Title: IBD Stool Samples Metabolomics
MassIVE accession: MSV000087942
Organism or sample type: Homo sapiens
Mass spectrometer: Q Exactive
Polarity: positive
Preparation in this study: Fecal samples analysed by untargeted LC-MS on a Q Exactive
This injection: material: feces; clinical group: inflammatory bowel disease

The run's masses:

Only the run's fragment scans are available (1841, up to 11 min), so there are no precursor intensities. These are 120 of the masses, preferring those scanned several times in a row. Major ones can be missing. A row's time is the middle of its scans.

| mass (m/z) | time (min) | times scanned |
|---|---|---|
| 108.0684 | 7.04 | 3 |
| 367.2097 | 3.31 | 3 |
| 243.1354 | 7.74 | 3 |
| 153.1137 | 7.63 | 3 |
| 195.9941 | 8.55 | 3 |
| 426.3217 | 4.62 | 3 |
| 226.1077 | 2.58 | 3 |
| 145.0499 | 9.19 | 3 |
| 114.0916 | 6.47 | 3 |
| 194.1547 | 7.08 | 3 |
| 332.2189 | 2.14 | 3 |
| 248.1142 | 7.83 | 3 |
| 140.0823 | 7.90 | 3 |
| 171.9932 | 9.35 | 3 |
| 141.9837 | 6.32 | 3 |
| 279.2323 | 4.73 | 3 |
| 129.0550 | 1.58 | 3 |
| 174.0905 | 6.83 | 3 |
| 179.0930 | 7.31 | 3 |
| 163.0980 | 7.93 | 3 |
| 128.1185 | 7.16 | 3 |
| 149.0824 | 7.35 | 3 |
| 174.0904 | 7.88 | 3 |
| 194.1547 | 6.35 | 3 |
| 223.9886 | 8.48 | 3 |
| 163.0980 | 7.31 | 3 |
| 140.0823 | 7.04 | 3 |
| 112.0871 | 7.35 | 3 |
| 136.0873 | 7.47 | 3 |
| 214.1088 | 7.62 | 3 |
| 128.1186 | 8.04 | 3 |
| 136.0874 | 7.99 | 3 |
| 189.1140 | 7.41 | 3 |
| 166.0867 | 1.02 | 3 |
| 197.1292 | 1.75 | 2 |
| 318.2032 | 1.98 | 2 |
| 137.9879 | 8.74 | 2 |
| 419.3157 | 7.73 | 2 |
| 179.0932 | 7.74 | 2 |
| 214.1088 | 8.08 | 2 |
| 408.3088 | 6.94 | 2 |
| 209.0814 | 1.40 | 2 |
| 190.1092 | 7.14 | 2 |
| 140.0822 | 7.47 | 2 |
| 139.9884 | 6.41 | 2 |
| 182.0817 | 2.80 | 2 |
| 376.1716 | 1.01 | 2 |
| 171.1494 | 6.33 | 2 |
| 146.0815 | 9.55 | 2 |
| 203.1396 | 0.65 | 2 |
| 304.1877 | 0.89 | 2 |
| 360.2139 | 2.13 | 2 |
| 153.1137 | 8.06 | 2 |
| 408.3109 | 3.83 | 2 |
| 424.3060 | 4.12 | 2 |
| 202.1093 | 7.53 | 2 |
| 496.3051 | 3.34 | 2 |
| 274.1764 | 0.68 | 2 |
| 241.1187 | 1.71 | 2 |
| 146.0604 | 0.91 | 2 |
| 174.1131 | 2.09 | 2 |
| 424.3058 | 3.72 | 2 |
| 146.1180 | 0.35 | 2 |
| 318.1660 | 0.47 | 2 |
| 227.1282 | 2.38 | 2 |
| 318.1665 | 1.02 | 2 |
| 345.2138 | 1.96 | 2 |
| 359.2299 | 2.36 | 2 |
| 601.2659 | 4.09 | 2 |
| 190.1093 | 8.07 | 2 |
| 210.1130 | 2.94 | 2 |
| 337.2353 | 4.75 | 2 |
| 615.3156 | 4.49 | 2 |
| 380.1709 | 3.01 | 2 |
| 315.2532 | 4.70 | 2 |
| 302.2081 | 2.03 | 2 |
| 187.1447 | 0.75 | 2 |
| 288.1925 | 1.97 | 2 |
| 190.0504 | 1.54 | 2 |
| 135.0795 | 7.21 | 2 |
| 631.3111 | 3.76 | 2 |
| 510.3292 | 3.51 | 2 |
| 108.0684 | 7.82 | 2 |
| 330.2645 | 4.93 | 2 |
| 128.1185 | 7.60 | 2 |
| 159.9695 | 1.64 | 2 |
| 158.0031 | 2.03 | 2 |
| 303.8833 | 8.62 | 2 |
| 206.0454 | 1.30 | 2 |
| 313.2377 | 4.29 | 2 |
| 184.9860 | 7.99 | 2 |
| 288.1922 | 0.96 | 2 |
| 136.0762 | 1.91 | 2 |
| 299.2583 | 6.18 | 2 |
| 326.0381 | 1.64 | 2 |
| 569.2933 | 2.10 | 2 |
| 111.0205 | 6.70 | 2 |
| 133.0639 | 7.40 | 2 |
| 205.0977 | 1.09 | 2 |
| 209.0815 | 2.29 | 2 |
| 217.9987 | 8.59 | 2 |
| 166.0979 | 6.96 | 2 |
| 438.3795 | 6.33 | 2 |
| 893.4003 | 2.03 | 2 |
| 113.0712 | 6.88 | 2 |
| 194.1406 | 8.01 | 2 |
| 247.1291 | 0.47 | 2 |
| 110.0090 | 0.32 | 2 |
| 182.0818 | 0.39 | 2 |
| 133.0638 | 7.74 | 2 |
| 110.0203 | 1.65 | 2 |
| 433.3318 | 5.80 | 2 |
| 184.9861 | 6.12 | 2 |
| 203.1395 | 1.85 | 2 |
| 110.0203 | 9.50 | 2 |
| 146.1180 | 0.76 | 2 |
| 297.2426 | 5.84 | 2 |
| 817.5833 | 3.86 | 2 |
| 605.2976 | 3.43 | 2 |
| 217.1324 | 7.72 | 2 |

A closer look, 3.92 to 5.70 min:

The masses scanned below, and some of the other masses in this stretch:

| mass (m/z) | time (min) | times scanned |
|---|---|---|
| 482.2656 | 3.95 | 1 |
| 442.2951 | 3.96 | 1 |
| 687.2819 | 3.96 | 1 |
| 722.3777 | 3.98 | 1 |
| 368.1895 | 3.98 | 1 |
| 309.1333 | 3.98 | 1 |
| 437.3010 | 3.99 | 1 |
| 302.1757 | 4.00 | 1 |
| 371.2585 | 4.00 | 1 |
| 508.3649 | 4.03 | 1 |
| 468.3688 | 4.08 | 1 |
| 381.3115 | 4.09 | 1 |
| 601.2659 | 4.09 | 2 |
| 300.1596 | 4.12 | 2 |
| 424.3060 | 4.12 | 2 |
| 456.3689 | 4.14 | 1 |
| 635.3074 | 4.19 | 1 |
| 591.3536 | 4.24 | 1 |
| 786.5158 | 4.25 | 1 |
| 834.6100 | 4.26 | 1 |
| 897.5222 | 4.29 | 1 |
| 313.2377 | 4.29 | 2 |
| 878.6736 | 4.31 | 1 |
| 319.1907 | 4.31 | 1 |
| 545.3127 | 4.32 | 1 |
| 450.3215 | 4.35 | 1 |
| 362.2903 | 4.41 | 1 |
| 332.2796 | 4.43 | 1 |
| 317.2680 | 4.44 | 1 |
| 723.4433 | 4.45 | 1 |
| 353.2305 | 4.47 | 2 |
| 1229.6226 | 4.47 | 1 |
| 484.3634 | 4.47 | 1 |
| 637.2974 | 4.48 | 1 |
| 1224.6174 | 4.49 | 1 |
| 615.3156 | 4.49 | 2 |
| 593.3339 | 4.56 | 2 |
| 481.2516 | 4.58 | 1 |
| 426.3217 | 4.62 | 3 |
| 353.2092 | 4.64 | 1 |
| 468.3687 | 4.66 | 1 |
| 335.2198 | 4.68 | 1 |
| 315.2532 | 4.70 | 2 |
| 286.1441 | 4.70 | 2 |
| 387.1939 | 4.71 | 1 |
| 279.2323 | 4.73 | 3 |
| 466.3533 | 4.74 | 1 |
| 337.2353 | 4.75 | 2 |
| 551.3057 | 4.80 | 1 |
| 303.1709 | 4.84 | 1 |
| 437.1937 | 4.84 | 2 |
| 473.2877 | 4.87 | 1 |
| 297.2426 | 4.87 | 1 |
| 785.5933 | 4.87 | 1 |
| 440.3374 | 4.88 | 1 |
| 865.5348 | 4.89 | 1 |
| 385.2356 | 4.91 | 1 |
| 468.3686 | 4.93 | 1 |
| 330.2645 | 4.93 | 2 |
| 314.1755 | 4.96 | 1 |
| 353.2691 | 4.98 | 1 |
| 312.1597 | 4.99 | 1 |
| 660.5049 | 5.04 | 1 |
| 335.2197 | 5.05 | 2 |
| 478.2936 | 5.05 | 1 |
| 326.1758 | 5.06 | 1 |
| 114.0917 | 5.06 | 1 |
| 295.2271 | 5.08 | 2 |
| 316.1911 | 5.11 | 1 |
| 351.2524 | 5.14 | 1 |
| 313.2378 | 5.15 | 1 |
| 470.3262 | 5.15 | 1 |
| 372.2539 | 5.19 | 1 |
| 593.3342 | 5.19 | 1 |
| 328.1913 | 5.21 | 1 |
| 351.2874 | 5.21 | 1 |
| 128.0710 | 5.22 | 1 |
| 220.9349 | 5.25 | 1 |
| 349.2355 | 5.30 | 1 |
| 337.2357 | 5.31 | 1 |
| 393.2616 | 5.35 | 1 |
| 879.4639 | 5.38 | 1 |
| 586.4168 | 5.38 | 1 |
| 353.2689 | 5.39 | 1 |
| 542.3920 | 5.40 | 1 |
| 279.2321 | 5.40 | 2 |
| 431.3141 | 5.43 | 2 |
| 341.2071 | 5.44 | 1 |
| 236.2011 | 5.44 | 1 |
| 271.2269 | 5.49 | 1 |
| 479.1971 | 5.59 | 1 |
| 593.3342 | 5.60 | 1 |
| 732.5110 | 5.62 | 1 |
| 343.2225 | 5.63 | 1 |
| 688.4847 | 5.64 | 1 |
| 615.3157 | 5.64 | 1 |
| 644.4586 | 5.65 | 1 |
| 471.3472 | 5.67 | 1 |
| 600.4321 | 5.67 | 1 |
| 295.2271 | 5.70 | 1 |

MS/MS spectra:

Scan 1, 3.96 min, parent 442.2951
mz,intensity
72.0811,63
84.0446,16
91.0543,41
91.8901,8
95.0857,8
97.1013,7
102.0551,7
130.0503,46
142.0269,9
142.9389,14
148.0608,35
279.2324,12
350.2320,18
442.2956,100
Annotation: Ion formula probably C27H40NO4+. A better scan would help confirm this. (p = 0.73).
Peak assignments: 442.2956: C27H40NO4+ (precursor) | 279.2324: C18H31O2+ | 148.0608: C5H10NO4+ | 142.0269: C6H6O4+• | 130.0503: C5H8NO3+ | 102.0551: C4H8NO2+ | 97.1013: C7H13+ | 95.0857: C7H11+ | 91.0543: C7H7+ | 84.0446: C4H6NO+ | 72.0811: C4H10N+

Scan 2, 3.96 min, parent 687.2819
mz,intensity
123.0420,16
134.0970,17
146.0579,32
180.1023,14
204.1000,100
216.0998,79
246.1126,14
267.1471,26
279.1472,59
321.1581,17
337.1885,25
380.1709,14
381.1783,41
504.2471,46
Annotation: Low-mass fragments fit 134.0970 C9H12N+. No formula scored well. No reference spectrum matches.

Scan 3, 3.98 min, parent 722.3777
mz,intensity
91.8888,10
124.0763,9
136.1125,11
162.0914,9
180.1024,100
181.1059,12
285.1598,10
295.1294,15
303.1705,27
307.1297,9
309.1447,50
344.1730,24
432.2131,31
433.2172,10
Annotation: Low-mass fragments fit 136.1125 C9H14N+, 124.0763 C7H10NO+. No formula scored well. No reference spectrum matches.

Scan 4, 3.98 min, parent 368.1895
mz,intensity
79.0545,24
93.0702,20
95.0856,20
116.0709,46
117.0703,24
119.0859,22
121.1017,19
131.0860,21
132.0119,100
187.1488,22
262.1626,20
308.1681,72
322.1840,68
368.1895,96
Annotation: C19H30NO4S+; most likely C19H29NO4S as [M+H]+. No structure assigned. (p = 0.90).
Peak assignments: 368.1895: C19H30NO4S+ (precursor) | 322.1840: C18H28NO2S+ | 308.1681: C17H26NO2S+ | 262.1626: C16H24NS+ | 187.1488: C14H19+ | 132.0119: C4H6NO2S+ | 131.0860: C10H11+ | 121.1017: C9H13+ | 119.0859: C9H11+ | 117.0703: C9H9+ | 116.0709: C5H10NO2+ | 95.0856: C7H11+ | 93.0702: C7H9+ | 79.0545: C6H7+

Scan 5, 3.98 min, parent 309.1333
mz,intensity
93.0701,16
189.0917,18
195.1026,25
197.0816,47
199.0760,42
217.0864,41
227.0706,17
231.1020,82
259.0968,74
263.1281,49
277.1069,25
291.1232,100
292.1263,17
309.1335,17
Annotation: C16H21O6+; most likely C16H20O6 as [M+H]+. No structure assigned. (p = 0.95).
Peak assignments: 309.1335: C16H21O6+ (precursor) | 291.1232: C16H19O5+ | 277.1069: C15H17O5+ | 263.1281: C15H19O4+ | 259.0968: C15H15O4+ | 231.1020: C14H15O3+ | 227.0706: C14H11O3+ | 217.0864: C13H13O3+ | 199.0760: C13H11O2+ | 197.0816: C10H13O4+ | 195.1026: C11H15O3+ | 189.0917: C12H13O2+ | 93.0701: C7H9+

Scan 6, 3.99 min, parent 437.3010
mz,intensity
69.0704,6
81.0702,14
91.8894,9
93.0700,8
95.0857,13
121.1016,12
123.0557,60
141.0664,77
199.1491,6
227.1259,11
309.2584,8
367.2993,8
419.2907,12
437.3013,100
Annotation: C24H41N2O5+; most likely C24H40N2O5 as [M+H]+. No structure assigned. (p = 0.72).
Peak assignments: 437.3013: C24H41N2O5+ (precursor) | 419.2907: C24H39N2O4+ | 309.2584: C23H33+ | 199.1491: C15H19+ | 141.0664: C6H9N2O2+ | 123.0557: C6H7N2O+ | 121.1016: C9H13+ | 95.0857: C7H11+ | 93.0700: C7H9+ | 81.0702: C6H9+ | 69.0704: C5H9+

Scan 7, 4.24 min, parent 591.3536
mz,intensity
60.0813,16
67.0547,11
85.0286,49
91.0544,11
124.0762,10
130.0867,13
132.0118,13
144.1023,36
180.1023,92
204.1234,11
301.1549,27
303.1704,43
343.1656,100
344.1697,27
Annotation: Low-mass fragments fit 144.1023 C7H14NO2+, 130.0867 C6H12NO2+, 124.0762 C7H10NO+, 91.0544 C7H7+, 85.0286 C4H5O2+, 67.0547 C5H7+, 60.0813 C3H10N+. No formula scored well. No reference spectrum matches.

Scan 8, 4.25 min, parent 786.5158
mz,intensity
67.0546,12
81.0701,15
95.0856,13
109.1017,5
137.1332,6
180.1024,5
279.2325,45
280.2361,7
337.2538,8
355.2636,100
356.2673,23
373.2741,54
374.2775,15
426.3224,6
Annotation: Low-mass fragments fit 137.1332 C10H17+, 109.1017 C8H13+, 95.0856 C7H11+, 81.0701 C6H9+, 67.0546 C5H7+. No formula scored well. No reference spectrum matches.

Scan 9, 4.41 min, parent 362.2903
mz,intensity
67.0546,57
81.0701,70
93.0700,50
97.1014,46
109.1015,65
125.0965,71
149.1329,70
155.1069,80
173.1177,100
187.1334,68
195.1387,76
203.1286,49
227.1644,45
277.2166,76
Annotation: C19H40NO5+; most likely C19H36O5 as [M+NH4]+. No structure assigned. (p = 0.97). Class: Fatty Acyls.
Peak assignments: 277.2166: C18H29O2+ | 203.1286: C10H19O4+ | 195.1387: C12H19O2+ | 187.1334: C10H19O3+ | 173.1177: C9H17O3+ | 155.1069: C9H15O2+ | 149.1329: C11H17+ | 125.0965: C8H13O+ | 109.1015: C8H13+ | 97.1014: C7H13+ | 93.0700: C7H9+ | 81.0701: C6H9+ | 67.0546: C5H7+

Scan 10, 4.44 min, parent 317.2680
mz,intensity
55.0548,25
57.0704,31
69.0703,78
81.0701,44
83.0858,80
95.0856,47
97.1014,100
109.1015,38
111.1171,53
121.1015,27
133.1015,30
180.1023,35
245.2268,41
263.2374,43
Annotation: [M+H]+ of C18H36O4; probably 9,10-Dihydroxystearic acid, CCCCCCCCC(O)C(O)CCCCCCCC(=O)O or a near isomer. (p = 0.83). Class: Fatty Acyls.
Peak assignments: 263.2374: C18H31O+ | 245.2268: C18H29+ | 133.1015: C10H13+ | 121.1015: C9H13+ | 111.1171: C8H15+ | 109.1015: C8H13+ | 97.1014: C7H13+ | 95.0856: C7H11+ | 83.0858: C6H11+ | 81.0701: C6H9+ | 69.0703: C5H9+ | 57.0704: C4H9+ | 55.0548: C4H7+

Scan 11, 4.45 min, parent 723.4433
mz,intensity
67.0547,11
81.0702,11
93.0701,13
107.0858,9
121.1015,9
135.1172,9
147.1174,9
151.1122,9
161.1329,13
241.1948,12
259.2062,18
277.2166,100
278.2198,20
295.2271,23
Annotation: Low-mass fragments fit 161.1329 C12H17+, 151.1122 C10H15O+, 147.1174 C11H15+, 135.1172 C10H15+, 121.1015 C9H13+, 107.0858 C8H11+, 93.0701 C7H9+, 81.0702 C6H9+, 67.0547 C5H7+. Formula candidates: C38H63N2O11+, score 0.31. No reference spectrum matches.

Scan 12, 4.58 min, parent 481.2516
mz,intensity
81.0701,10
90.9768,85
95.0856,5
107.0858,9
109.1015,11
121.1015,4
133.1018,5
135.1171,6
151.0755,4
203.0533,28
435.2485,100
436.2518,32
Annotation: Low-mass fragments fit 135.1171 C10H15+, 133.1018 C10H13+, 109.1015 C8H13+, 107.0858 C8H11+, 95.0856 C7H11+, 81.0701 C6H9+. No formula scored well. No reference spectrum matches.

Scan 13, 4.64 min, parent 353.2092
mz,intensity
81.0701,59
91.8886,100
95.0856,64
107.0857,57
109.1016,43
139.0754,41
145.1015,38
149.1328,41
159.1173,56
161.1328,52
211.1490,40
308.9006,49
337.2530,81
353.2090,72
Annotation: C18H34KO4+; most likely C18H34O4 as [M+K]+. No structure assigned. Another ion of the same compound would help confirm this. (p = 0.73).
Peak assignments: 353.2090: C18H34KO4+ (precursor) | 161.1328: C12H17+ | 159.1173: C12H15+ | 149.1328: C11H17+ | 145.1015: C11H13+ | 139.0754: C8H11O2+ | 109.1016: C8H13+ | 107.0857: C8H11+ | 95.0856: C7H11+ | 81.0701: C6H9+

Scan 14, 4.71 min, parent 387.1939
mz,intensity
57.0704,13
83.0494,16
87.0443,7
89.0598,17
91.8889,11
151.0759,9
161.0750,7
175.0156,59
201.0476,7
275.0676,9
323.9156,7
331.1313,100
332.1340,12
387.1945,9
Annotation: Precursor loses C4H8 to 331.1313. Low-mass fragments fit 151.0759 C9H11O2+, 89.0598 C4H9O2+, 87.0443 C4H7O2+, 83.0494 C5H7O+, 57.0704 C4H9+. Formula candidates: C19H32O6P+, score 0.26. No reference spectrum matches.

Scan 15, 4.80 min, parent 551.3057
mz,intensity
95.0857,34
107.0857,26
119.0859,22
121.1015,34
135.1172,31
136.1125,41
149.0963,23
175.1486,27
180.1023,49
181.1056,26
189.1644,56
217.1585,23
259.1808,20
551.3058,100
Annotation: C30H47O7S+; most likely C30H46O7S as [M+H]+. No structure assigned. (p = 0.89). Class: Prenol lipids.
Peak assignments: 551.3058: C30H47O7S+ (precursor) | 217.1585: C15H21O+ | 189.1644: C14H21+ | 181.1056: C11H17S+ | 175.1486: C13H19+ | 149.0963: C10H13O+ | 135.1172: C10H15+ | 121.1015: C9H13+ | 119.0859: C9H11+ | 107.0857: C8H11+ | 95.0857: C7H11+
Structure candidates for C30H46O7S [M+H]+, most likely first: 19% CC1(C(=O)O)CCC2(C)CCC3(C)C(=CC(=O)C4C5(C)CCC(OS(=O)(=O)O)C(C)(C)C5CCC43C)C2C1 (in silico) | 81% not listed

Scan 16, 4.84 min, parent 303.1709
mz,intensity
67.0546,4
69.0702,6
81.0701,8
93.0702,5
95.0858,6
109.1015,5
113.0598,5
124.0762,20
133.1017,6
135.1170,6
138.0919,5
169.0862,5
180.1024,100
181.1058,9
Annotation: Ion formula probably C17H23N2O3+. The call may need more than this one scan. (p = 0.68).
Peak assignments: 180.1024: C10H14NO2+ | 169.0862: C9H13O3+ | 138.0919: C8H12NO+ | 135.1170: C10H15+ | 133.1017: C10H13+ | 124.0762: C7H10NO+ | 113.0598: C6H9O2+ | 109.1015: C8H13+ | 95.0858: C7H11+ | 93.0702: C7H9+ | 81.0701: C6H9+ | 69.0702: C5H9+ | 67.0546: C5H7+
Structure candidates for C17H22N2O3 [M+H]+, most likely first: 13% CCC1=C(C)C(=O)NC1=Cc1[nH]c(C)c(CCC(=O)O)c1C | 3% CCC1=C(CC)C(=Cc2[nH]cc(CCC(=O)O)c2C)NC1=O | 84% not listed

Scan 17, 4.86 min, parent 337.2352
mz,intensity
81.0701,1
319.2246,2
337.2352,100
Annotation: C18H34NaO4+; most likely C18H34O4 as [M+Na]+. No structure assigned. Another ion of the same compound would help confirm this. (p = 0.91).
Peak assignments: 337.2352: C18H34NaO4+ (precursor) | 319.2246: C18H32NaO3+ | 81.0701: C6H9+

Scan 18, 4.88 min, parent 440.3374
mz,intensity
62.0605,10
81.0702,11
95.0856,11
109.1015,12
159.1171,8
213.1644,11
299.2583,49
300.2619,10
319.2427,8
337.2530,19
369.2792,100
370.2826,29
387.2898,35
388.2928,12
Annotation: [M+NH4]+ of C25H42O5; probably Cholic Acid, Methyl Ester, COC(=O)CCC(C)C1CCC2C3C(O)CC4CC(O)CCC4(C)C3CC(O)C12C or a near isomer. (p = 0.85).
Peak assignments: 387.2898: C25H39O3+ | 369.2792: C25H37O2+ | 337.2530: C24H33O+ | 299.2583: C18H35O3+ | 213.1644: C16H21+ | 159.1171: C12H15+ | 109.1015: C8H13+ | 95.0856: C7H11+ | 81.0702: C6H9+
Structure candidates for C25H42O5 [M+NH4]+, most likely first: 25% Cholic Acid, Methyl Ester, COC(=O)CCC(C)C1CCC2C3C(O)CC4CC(O)CCC4(C)C3CC(O)C12C | 6% CC(CC(C)C1CCC2C3C(O)CC4CC(O)CCC4(C)C3CC(O)C12C)C(=O)O | 3% COC(=O)CCC(C)C1CC(O)C2C3C(O)CC4CC(O)CCC4(C)C3CCC12C | 66% not listed

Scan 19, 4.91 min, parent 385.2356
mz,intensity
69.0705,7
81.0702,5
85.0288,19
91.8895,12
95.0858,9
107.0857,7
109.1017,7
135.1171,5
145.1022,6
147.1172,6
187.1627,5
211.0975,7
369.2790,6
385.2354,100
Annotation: C22H34NaO4+; most likely C22H34O4 as [M+Na]+. No structure assigned. (p = 0.72).
Peak assignments: 385.2354: C22H34NaO4+ (precursor) | 211.0975: C11H15O4+ | 147.1172: C11H15+ | 145.1022: C11H13+ | 135.1171: C10H15+ | 109.1017: C8H13+ | 107.0857: C8H11+ | 95.0858: C7H11+ | 85.0288: C4H5O2+ | 81.0702: C6H9+ | 69.0705: C5H9+

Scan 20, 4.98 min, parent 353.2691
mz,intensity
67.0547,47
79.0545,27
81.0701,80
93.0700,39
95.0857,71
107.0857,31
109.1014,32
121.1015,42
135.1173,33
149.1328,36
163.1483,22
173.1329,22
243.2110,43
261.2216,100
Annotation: Lipid MG 18:3 (C21H36O4, [M+H]+); chains and positions are not fixed. (p = 0.93).
Peak assignments: 261.2216: C18H29O+ | 243.2110: C18H27+ | 173.1329: C13H17+ | 163.1483: C12H19+ | 149.1328: C11H17+ | 135.1173: C10H15+ | 121.1015: C9H13+ | 109.1014: C8H13+ | 107.0857: C8H11+ | 95.0857: C7H11+ | 93.0700: C7H9+ | 81.0701: C6H9+ | 79.0545: C6H7+ | 67.0547: C5H7+

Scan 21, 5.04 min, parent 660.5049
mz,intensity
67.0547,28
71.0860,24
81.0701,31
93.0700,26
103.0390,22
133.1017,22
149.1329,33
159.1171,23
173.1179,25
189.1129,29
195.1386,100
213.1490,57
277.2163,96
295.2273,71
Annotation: Formula candidates: C36H70NO9+, score 0.81. Under C36H70NO9+: assigned product ions: 295.2273 C18H31O3+, 277.2163 C18H29O2+, 213.1490 C12H21O3+, 195.1386 C12H19O2+, 189.1129 C9H17O4+, 173.1179 C9H17O3+, 159.1171 C12H15+, 149.1329 C11H17+, 133.1017 C10H13+, 103.0390 C4H7O3+, 93.0700 C7H9+, 81.0701 C6H9+, 71.0860 C5H11+, 67.0547 C5H7+. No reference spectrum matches.

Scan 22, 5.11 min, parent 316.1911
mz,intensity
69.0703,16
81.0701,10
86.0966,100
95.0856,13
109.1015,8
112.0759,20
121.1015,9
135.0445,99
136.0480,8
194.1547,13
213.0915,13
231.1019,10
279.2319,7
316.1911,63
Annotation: The ion is C19H26NO3+. (p = 1.00). Class: Benzodioxoles.
Peak assignments: 316.1911: C19H26NO3+ (precursor) | 231.1019: C14H15O3+ | 213.0915: C14H13O2+ | 194.1547: C12H20NO+ | 135.0445: C8H7O2+ | 121.1015: C9H13+ | 112.0759: C6H10NO+ | 109.1015: C8H13+ | 95.0856: C7H11+ | 86.0966: C5H12N+ | 81.0701: C6H9+ | 69.0703: C5H9+

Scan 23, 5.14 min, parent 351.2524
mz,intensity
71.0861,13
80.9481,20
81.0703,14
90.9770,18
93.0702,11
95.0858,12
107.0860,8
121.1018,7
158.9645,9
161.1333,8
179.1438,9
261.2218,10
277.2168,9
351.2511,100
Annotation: Low-mass fragments fit 161.1333 C12H17+, 121.1018 C9H13+, 107.0860 C8H11+, 95.0858 C7H11+, 93.0702 C7H9+, 81.0703 C6H9+, 71.0861 C5H11+. No formula scored well. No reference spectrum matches.

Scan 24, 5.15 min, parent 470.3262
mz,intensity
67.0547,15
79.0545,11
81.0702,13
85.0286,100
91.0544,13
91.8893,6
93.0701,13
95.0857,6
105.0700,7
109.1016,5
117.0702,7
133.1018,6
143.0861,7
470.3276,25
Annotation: The ion is C29H44NO4+. (p = 0.99).
Peak assignments: 470.3276: C29H44NO4+ (precursor) | 143.0861: C11H11+ | 133.1018: C10H13+ | 117.0702: C9H9+ | 109.1016: C8H13+ | 105.0700: C8H9+ | 95.0857: C7H11+ | 93.0701: C7H9+ | 91.0544: C7H7+ | 85.0286: C4H5O2+ | 81.0702: C6H9+ | 79.0545: C6H7+ | 67.0547: C5H7+

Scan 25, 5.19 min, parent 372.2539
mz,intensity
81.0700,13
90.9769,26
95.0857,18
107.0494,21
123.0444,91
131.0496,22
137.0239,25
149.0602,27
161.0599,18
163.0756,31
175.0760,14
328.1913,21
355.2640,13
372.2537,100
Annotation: C23H34NO3+; most likely C23H33NO3 as [M+H]+. No structure assigned. (p = 0.94).
Peak assignments: 372.2537: C23H34NO3+ (precursor) | 328.1913: C20H26NO3+ | 175.0760: C11H11O2+ | 163.0756: C10H11O2+ | 161.0599: C10H9O2+ | 149.0602: C9H9O2+ | 137.0239: C7H5O3+ | 131.0496: C9H7O+ | 123.0444: C7H7O2+ | 107.0494: C7H7O+ | 95.0857: C7H11+ | 81.0700: C6H9+
Structure candidates for C23H33NO3 [M+H]+, most likely first: 18% CC(C)CNC(=O)C=CC=CCCCCCCC=Cc1ccc(O)c(O)c1 (in silico) | 3% CC(C)CNC(=O)C=CCCCCCCCC=Cc1ccc2c(c1)OCO2 | 79% not listed

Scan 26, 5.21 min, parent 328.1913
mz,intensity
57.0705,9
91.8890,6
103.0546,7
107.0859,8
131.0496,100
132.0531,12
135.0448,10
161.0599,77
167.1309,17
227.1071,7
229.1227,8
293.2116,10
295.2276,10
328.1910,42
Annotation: The ion is C20H26NO3+. (p = 1.00).
Peak assignments: 328.1910: C20H26NO3+ (precursor) | 229.1227: C15H17O2+ | 227.1071: C15H15O2+ | 161.0599: C10H9O2+ | 135.0448: C8H7O2+ | 131.0496: C9H7O+ | 107.0859: C8H11+ | 103.0546: C8H7+ | 57.0705: C4H9+

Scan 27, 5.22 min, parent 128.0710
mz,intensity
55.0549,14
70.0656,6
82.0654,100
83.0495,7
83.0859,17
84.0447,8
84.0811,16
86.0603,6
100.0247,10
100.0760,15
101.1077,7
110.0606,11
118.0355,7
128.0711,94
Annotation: The ion is C6H10NO2+. (p = 1.00).
Peak assignments: 128.0711: C6H10NO2+ (precursor) | 110.0606: C6H8NO+ | 100.0760: C5H10NO+ | 86.0603: C4H8NO+ | 84.0811: C5H10N+ | 84.0447: C4H6NO+ | 83.0495: C5H7O+ | 82.0654: C5H8N+ | 70.0656: C4H8N+ | 55.0549: C4H7+

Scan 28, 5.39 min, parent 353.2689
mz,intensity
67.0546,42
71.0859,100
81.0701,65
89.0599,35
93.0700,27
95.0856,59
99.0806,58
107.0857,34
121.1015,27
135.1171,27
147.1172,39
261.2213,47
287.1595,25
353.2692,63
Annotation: The ion is C21H37O4+. (p = 1.00).
Peak assignments: 353.2692: C21H37O4+ (precursor) | 261.2213: C18H29O+ | 147.1172: C11H15+ | 135.1171: C10H15+ | 121.1015: C9H13+ | 107.0857: C8H11+ | 99.0806: C6H11O+ | 95.0856: C7H11+ | 93.0700: C7H9+ | 81.0701: C6H9+ | 71.0859: C5H11+ | 67.0546: C5H7+

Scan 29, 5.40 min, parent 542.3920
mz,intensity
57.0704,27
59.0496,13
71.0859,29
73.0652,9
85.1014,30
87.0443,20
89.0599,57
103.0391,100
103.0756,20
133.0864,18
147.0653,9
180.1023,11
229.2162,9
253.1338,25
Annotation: C26H56NO10+; most likely C26H52O10 as [M+NH4]+. No structure assigned. (p = 0.96). Class: Carboxylic acids and derivatives.
Peak assignments: 229.2162: C14H29O2+ | 180.1023: C10H14NO2+ | 147.0653: C6H11O4+ | 133.0864: C6H13O3+ | 103.0756: C5H11O2+ | 103.0391: C4H7O3+ | 89.0599: C4H9O2+ | 87.0443: C4H7O2+ | 85.1014: C6H13+ | 73.0652: C4H9O+ | 71.0859: C5H11+ | 59.0496: C3H7O+ | 57.0704: C4H9+
Structure candidates for C26H52O10 [M+NH4]+, most likely first: 50% CCCCCCCCCCOCCOCCOCCOCCOCCOCCOCCOCC(=O)O | 18% CCCCCCOCCOCCOCCOCCOCCOCCOCCOCC(=O)OC(C)(C)C | 32% not listed

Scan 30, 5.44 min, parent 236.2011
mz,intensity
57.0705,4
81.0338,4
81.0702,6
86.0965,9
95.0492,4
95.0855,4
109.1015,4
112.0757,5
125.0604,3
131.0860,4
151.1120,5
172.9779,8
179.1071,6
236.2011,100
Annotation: Lipid FA 10:2 amide of piperidine (C15H25NO, [M+H]+); chains and positions are not fixed. (p = 0.90).
Peak assignments: 236.2011: C15H26NO+ (precursor) | 151.1120: C10H15O+ | 112.0757: C6H10NO+ | 109.1015: C8H13+ | 95.0855: C7H11+ | 95.0492: C6H7O+ | 86.0965: C5H12N+ | 81.0702: C6H9+ | 81.0338: C5H5O+ | 57.0705: C4H9+

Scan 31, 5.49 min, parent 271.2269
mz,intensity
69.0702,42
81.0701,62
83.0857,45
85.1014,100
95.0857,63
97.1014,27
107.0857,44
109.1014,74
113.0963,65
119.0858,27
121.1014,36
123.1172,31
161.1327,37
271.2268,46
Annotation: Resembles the [M+H]+ spectrum of FA 18:2;O (m/z 297.2424); the precursor differs by -C2H2. That gives C16H30O3 ([M+H]+). The formula is firmer than the structure.
Peak assignments: 271.2268: C16H31O3+ (precursor) | 123.1172: C9H15+ | 121.1014: C9H13+ | 119.0858: C9H11+ | 113.0963: C7H13O+ | 109.1014: C8H13+ | 107.0857: C8H11+ | 97.1014: C7H13+ | 95.0857: C7H11+ | 85.1014: C6H13+ | 83.0857: C6H11+ | 81.0701: C6H9+ | 69.0702: C5H9+

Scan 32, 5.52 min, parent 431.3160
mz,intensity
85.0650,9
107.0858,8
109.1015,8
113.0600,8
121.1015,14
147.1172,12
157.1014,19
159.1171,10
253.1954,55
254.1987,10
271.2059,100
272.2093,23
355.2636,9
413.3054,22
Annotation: The ion is C27H43O4+. (p = 1.00). Class: Steroids and steroid derivatives.
Peak assignments: 413.3054: C27H41O3+ | 355.2636: C24H35O2+ | 271.2059: C19H27O+ | 253.1954: C19H25+ | 159.1171: C12H15+ | 157.1014: C12H13+ | 147.1172: C11H15+ | 121.1015: C9H13+ | 113.0600: C6H9O2+ | 109.1015: C8H13+ | 107.0858: C8H11+ | 85.0650: C5H9O+

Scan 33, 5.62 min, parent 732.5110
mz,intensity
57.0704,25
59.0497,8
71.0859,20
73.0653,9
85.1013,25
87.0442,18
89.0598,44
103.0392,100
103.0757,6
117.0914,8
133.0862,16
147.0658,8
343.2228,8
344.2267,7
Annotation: C35H74NO14+; most likely C35H70O14 as [M+NH4]+. No structure assigned. (p = 0.97).
Peak assignments: 147.0658: C6H11O4+ | 133.0862: C6H13O3+ | 117.0914: C6H13O2+ | 103.0757: C5H11O2+ | 103.0392: C4H7O3+ | 89.0598: C4H9O2+ | 87.0442: C4H7O2+ | 85.1013: C6H13+ | 73.0653: C4H9O+ | 71.0859: C5H11+ | 59.0497: C3H7O+ | 57.0704: C4H9+
Structure candidates for C35H70O14 [M+NH4]+, most likely first: 16% CCCCCCCCCCCOCCOCCOCCOCCOCCOCCOCCOCCOCCOCCOCCOCC(=O)O (in silico) | 5% CCCCCCCOCCOCCOCCOCCOCCOCCOCCOCCOCCOCCOCCOCC(=O)OC(C)(C)C | 4% CCCCCCCCCCOCCOCCOCCOCCOCCOCCOCCOCCOCCOCCOCCOCC(=O)OC | 75% not listed

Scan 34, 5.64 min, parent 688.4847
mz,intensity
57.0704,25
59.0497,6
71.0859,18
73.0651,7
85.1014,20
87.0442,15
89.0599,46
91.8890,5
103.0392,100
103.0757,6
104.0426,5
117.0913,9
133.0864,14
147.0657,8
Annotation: C33H70NO13+; most likely C33H66O13 as [M+NH4]+. No structure assigned. (p = 0.99).
Peak assignments: 147.0657: C6H11O4+ | 133.0864: C6H13O3+ | 117.0913: C6H13O2+ | 103.0757: C5H11O2+ | 103.0392: C4H7O3+ | 89.0599: C4H9O2+ | 87.0442: C4H7O2+ | 85.1014: C6H13+ | 73.0651: C4H9O+ | 71.0859: C5H11+ | 59.0497: C3H7O+ | 57.0704: C4H9+
Structure candidates for C33H66O13 [M+NH4]+, most likely first: 19% CCCCCCCCCCCOCCOCCOCCOCCOCCOCCOCCOCCOCCOCCOCC(=O)O (in silico) | 81% not listed

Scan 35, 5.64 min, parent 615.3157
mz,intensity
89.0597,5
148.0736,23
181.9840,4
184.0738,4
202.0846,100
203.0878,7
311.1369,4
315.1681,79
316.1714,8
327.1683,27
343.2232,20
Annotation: C33H44N4NaO6+; most likely C33H44N4O6 as [M+Na]+. No structure assigned. (p = 0.95). Class: Tetrapyrroles and derivatives.
Peak assignments: 343.2232: C17H31N2O5+ | 327.1683: C17H24N2NaO3+ | 315.1681: C16H24N2NaO3+ | 311.1369: C16H20N2NaO3+ | 202.0846: C10H13NNaO2+ | 148.0736: C7H11NNaO+
Structure candidates for C33H44N4O6 [M+Na]+, most likely first: 14% C=CC1=C(C)C(Cc2[nH]c(CC3=C(CCC(=O)O)C(C)C(=CC4NC(=O)C(C)C4CC)N3)c(CCC(=O)O)c2C)NC1=O | 86% not listed

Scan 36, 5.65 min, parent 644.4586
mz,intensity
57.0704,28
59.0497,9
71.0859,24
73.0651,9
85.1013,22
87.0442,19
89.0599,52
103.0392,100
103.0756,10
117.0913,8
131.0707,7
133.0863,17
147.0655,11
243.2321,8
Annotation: C31H66NO12+; most likely C31H62O12 as [M+NH4]+. No structure assigned. (p = 0.98). Class: Carboxylic acids and derivatives.
Peak assignments: 243.2321: C15H31O2+ | 147.0655: C6H11O4+ | 133.0863: C6H13O3+ | 131.0707: C6H11O3+ | 117.0913: C6H13O2+ | 103.0756: C5H11O2+ | 103.0392: C4H7O3+ | 89.0599: C4H9O2+ | 87.0442: C4H7O2+ | 85.1013: C6H13+ | 73.0651: C4H9O+ | 71.0859: C5H11+ | 59.0497: C3H7O+ | 57.0704: C4H9+
Structure candidates for C31H62O12 [M+NH4]+, most likely first: 49% CCCCCCCCCCCOCCOCCOCCOCCOCCOCCOCCOCCOCCOCC(=O)O | 51% not listed

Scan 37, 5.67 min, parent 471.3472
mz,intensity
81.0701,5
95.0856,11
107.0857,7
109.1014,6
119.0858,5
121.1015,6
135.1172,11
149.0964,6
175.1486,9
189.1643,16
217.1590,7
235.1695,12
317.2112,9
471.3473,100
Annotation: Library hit: enoxolone; C30H46O4; [M+H]+; CC1(C(=O)O)CCC2(C)CCC3(C)C(=CC(=O)C4C5(C)CCC(O)C(C)(C)C5CCC43C)C2C1. Ambiguous: CC1(C(=O)O)CCC2(C)CCC3(C)C(=C2C1)CC(=O)C1C2(C)CCC(O)C(C)(C)C2CCC13C fits too.
Peak assignments: 471.3473: C30H47O4+ (precursor) | 317.2112: C20H29O3+ | 235.1695: C15H23O2+ | 217.1590: C15H21O+ | 189.1643: C14H21+ | 175.1486: C13H19+ | 149.0964: C10H13O+ | 135.1172: C10H15+ | 121.1015: C9H13+ | 119.0858: C9H11+ | 109.1014: C8H13+ | 107.0857: C8H11+ | 95.0856: C7H11+ | 81.0701: C6H9+

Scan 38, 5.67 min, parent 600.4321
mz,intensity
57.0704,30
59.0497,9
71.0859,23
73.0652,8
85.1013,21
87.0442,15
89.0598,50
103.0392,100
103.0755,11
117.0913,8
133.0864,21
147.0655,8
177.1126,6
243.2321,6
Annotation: C29H62NO11+; most likely C29H58O11 as [M+NH4]+. No structure assigned. (p = 0.98).
Peak assignments: 243.2321: C15H31O2+ | 177.1126: C8H17O4+ | 147.0655: C6H11O4+ | 133.0864: C6H13O3+ | 117.0913: C6H13O2+ | 103.0755: C5H11O2+ | 103.0392: C4H7O3+ | 89.0598: C4H9O2+ | 87.0442: C4H7O2+ | 85.1013: C6H13+ | 73.0652: C4H9O+ | 71.0859: C5H11+ | 59.0497: C3H7O+ | 57.0704: C4H9+
Structure candidates for C29H58O11 [M+NH4]+, most likely first: 19% CCCCCCCCCCCOCCOCCOCCOCCOCCOCCOCCOCCOCC(=O)O (in silico) | 81% not listed

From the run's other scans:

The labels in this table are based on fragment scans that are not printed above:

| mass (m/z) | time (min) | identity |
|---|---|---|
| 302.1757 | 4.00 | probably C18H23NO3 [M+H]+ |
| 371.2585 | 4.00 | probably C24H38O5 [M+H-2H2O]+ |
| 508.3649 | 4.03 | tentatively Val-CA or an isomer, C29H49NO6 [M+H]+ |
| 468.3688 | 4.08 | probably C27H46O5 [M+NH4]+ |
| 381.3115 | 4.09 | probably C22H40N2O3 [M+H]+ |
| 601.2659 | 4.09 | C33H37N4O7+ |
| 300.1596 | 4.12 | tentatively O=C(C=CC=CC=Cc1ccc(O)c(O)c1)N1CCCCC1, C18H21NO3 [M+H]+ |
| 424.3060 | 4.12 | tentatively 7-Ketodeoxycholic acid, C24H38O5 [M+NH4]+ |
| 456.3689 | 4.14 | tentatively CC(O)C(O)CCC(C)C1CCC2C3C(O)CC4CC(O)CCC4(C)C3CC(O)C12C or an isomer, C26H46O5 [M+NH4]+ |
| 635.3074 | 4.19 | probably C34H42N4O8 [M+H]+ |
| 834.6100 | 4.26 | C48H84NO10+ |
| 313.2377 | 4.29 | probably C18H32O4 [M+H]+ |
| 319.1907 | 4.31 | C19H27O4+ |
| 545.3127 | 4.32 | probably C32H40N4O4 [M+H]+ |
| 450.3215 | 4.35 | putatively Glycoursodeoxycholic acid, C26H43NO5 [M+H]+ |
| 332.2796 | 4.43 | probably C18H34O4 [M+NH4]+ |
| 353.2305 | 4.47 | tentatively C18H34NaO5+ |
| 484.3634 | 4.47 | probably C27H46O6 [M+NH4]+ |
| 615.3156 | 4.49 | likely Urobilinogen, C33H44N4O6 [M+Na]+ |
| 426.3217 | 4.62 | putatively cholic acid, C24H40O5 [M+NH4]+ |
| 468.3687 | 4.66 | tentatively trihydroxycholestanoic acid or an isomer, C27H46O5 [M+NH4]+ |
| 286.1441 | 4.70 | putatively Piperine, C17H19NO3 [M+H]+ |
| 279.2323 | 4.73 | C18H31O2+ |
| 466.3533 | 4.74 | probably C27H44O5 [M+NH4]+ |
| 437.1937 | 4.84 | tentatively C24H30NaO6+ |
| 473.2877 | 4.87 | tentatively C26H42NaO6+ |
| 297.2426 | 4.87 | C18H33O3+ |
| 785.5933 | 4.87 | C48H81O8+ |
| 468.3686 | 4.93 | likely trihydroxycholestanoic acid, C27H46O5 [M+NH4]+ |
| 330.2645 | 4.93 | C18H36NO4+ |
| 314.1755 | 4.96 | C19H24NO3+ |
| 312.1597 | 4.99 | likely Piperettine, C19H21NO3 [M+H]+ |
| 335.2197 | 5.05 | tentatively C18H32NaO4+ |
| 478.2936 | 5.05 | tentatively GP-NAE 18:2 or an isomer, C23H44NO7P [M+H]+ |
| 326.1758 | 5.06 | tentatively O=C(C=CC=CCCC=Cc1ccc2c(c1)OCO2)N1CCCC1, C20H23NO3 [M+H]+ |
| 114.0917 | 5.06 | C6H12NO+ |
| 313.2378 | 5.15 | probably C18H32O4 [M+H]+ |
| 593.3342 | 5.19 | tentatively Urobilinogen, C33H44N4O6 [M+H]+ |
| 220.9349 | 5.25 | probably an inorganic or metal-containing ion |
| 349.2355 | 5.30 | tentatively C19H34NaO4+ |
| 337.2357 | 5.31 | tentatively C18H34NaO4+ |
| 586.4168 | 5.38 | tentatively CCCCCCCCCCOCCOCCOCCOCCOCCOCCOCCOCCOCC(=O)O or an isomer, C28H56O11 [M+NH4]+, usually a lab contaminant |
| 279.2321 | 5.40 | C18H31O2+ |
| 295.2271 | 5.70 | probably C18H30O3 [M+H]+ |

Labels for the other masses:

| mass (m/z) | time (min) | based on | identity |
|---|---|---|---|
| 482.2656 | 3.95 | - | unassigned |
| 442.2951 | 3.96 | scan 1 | tentatively C27H40NO4+ |
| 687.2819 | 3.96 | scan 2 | unassigned |
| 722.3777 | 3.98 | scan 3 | unassigned |
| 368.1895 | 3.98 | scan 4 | probably C19H29NO4S [M+H]+ |
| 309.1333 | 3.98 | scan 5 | probably C16H20O6 [M+H]+ |
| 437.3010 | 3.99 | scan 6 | probably C24H40N2O5 [M+H]+ |
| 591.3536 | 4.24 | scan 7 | unassigned |
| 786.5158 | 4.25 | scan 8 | unassigned |
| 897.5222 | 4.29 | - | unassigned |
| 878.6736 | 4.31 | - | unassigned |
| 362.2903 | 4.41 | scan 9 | probably C19H36O5 [M+NH4]+ |
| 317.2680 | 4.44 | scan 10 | likely 9,10-Dihydroxystearic acid or an isomer, C18H36O4 [M+H]+ |
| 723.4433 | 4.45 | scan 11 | unassigned |
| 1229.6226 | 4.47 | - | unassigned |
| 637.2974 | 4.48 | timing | probably [M+2Na-H]+ of the molecule that gives 615.3156 (likely Urobilinogen) |
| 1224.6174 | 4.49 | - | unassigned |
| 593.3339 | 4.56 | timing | probably [M+H]+ of the molecule that gives 615.3156 (likely Urobilinogen) |
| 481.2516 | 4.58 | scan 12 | unassigned |
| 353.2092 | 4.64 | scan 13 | probably C18H34O4 [M+K]+ |
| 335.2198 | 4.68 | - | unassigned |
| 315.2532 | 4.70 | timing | probably [M+H]+ of the molecule that gives 337.2353 (C18H34O4) |
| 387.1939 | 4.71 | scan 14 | unassigned |
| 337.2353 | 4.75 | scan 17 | probably C18H34O4 [M+Na]+ |
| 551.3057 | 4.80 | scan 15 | probably C30H46O7S [M+H]+ |
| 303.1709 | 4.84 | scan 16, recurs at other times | tentatively C17H23N2O3+ (perhaps background, or a peak's tail) |
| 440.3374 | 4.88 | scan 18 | likely Cholic Acid, Methyl Ester or an isomer, C25H42O5 [M+NH4]+ |
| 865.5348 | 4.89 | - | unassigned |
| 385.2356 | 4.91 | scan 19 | probably C22H34O4 [M+Na]+ |
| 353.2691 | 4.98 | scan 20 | MG 18:3, C21H36O4 [M+H]+ |
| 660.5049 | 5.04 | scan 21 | unassigned |
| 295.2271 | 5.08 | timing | probably [M+H-H2O]+ of the molecule that gives 313.2378 (C18H32O4) |
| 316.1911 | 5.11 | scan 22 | C19H26NO3+ |
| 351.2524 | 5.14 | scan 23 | unassigned |
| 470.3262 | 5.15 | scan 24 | C29H44NO4+ |
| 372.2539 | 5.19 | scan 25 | probably C23H33NO3 [M+H]+ |
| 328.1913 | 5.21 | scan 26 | C20H26NO3+ |
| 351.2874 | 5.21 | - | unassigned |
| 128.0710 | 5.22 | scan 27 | C6H10NO2+ |
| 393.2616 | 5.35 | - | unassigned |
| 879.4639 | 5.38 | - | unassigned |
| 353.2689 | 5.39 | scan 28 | C21H37O4+ |
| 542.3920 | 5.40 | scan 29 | probably C26H52O10 [M+NH4]+ |
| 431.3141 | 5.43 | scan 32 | C27H43O4+ |
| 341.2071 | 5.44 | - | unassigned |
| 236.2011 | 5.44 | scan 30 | FA 10:2 amide of piperidine, C15H25NO [M+H]+ |
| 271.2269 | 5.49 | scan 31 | probably C16H30O3 [M+H]+ |
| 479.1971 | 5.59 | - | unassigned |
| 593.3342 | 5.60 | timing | probably [M+H]+ of the molecule that gives 615.3157 (C33H44N4O6) |
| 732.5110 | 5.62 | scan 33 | probably C35H70O14 [M+NH4]+ |
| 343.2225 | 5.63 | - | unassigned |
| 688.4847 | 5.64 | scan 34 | probably C33H66O13 [M+NH4]+ |
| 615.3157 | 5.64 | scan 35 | probably C33H44N4O6 [M+Na]+ |
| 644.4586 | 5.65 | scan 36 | probably C31H62O12 [M+NH4]+ |
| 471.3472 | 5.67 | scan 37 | putatively enoxolone or an isomer, C30H46O4 [M+H]+ |
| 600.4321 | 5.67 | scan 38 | probably C29H58O11 [M+NH4]+ |

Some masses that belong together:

- At 4.49 min, 3 masses probably come from one molecule, likely Urobilinogen (C33H44N4O6): 615.3156 [M+Na]+, 593.3339 [M+H]+ and 637.2974 [M+2Na-H]+.
- At 4.75 min, 2 masses probably come from one molecule, C18H34O4: 337.2353 [M+Na]+ and 315.2532 [M+H]+.
- At 5.15 min, 2 masses probably come from one molecule, C18H32O4: 313.2378 [M+H]+ and 295.2271 [M+H-H2O]+.
- At 5.64 min, 2 masses probably come from one molecule, C33H44N4O6: 615.3157 [M+Na]+ and 593.3342 [M+H]+.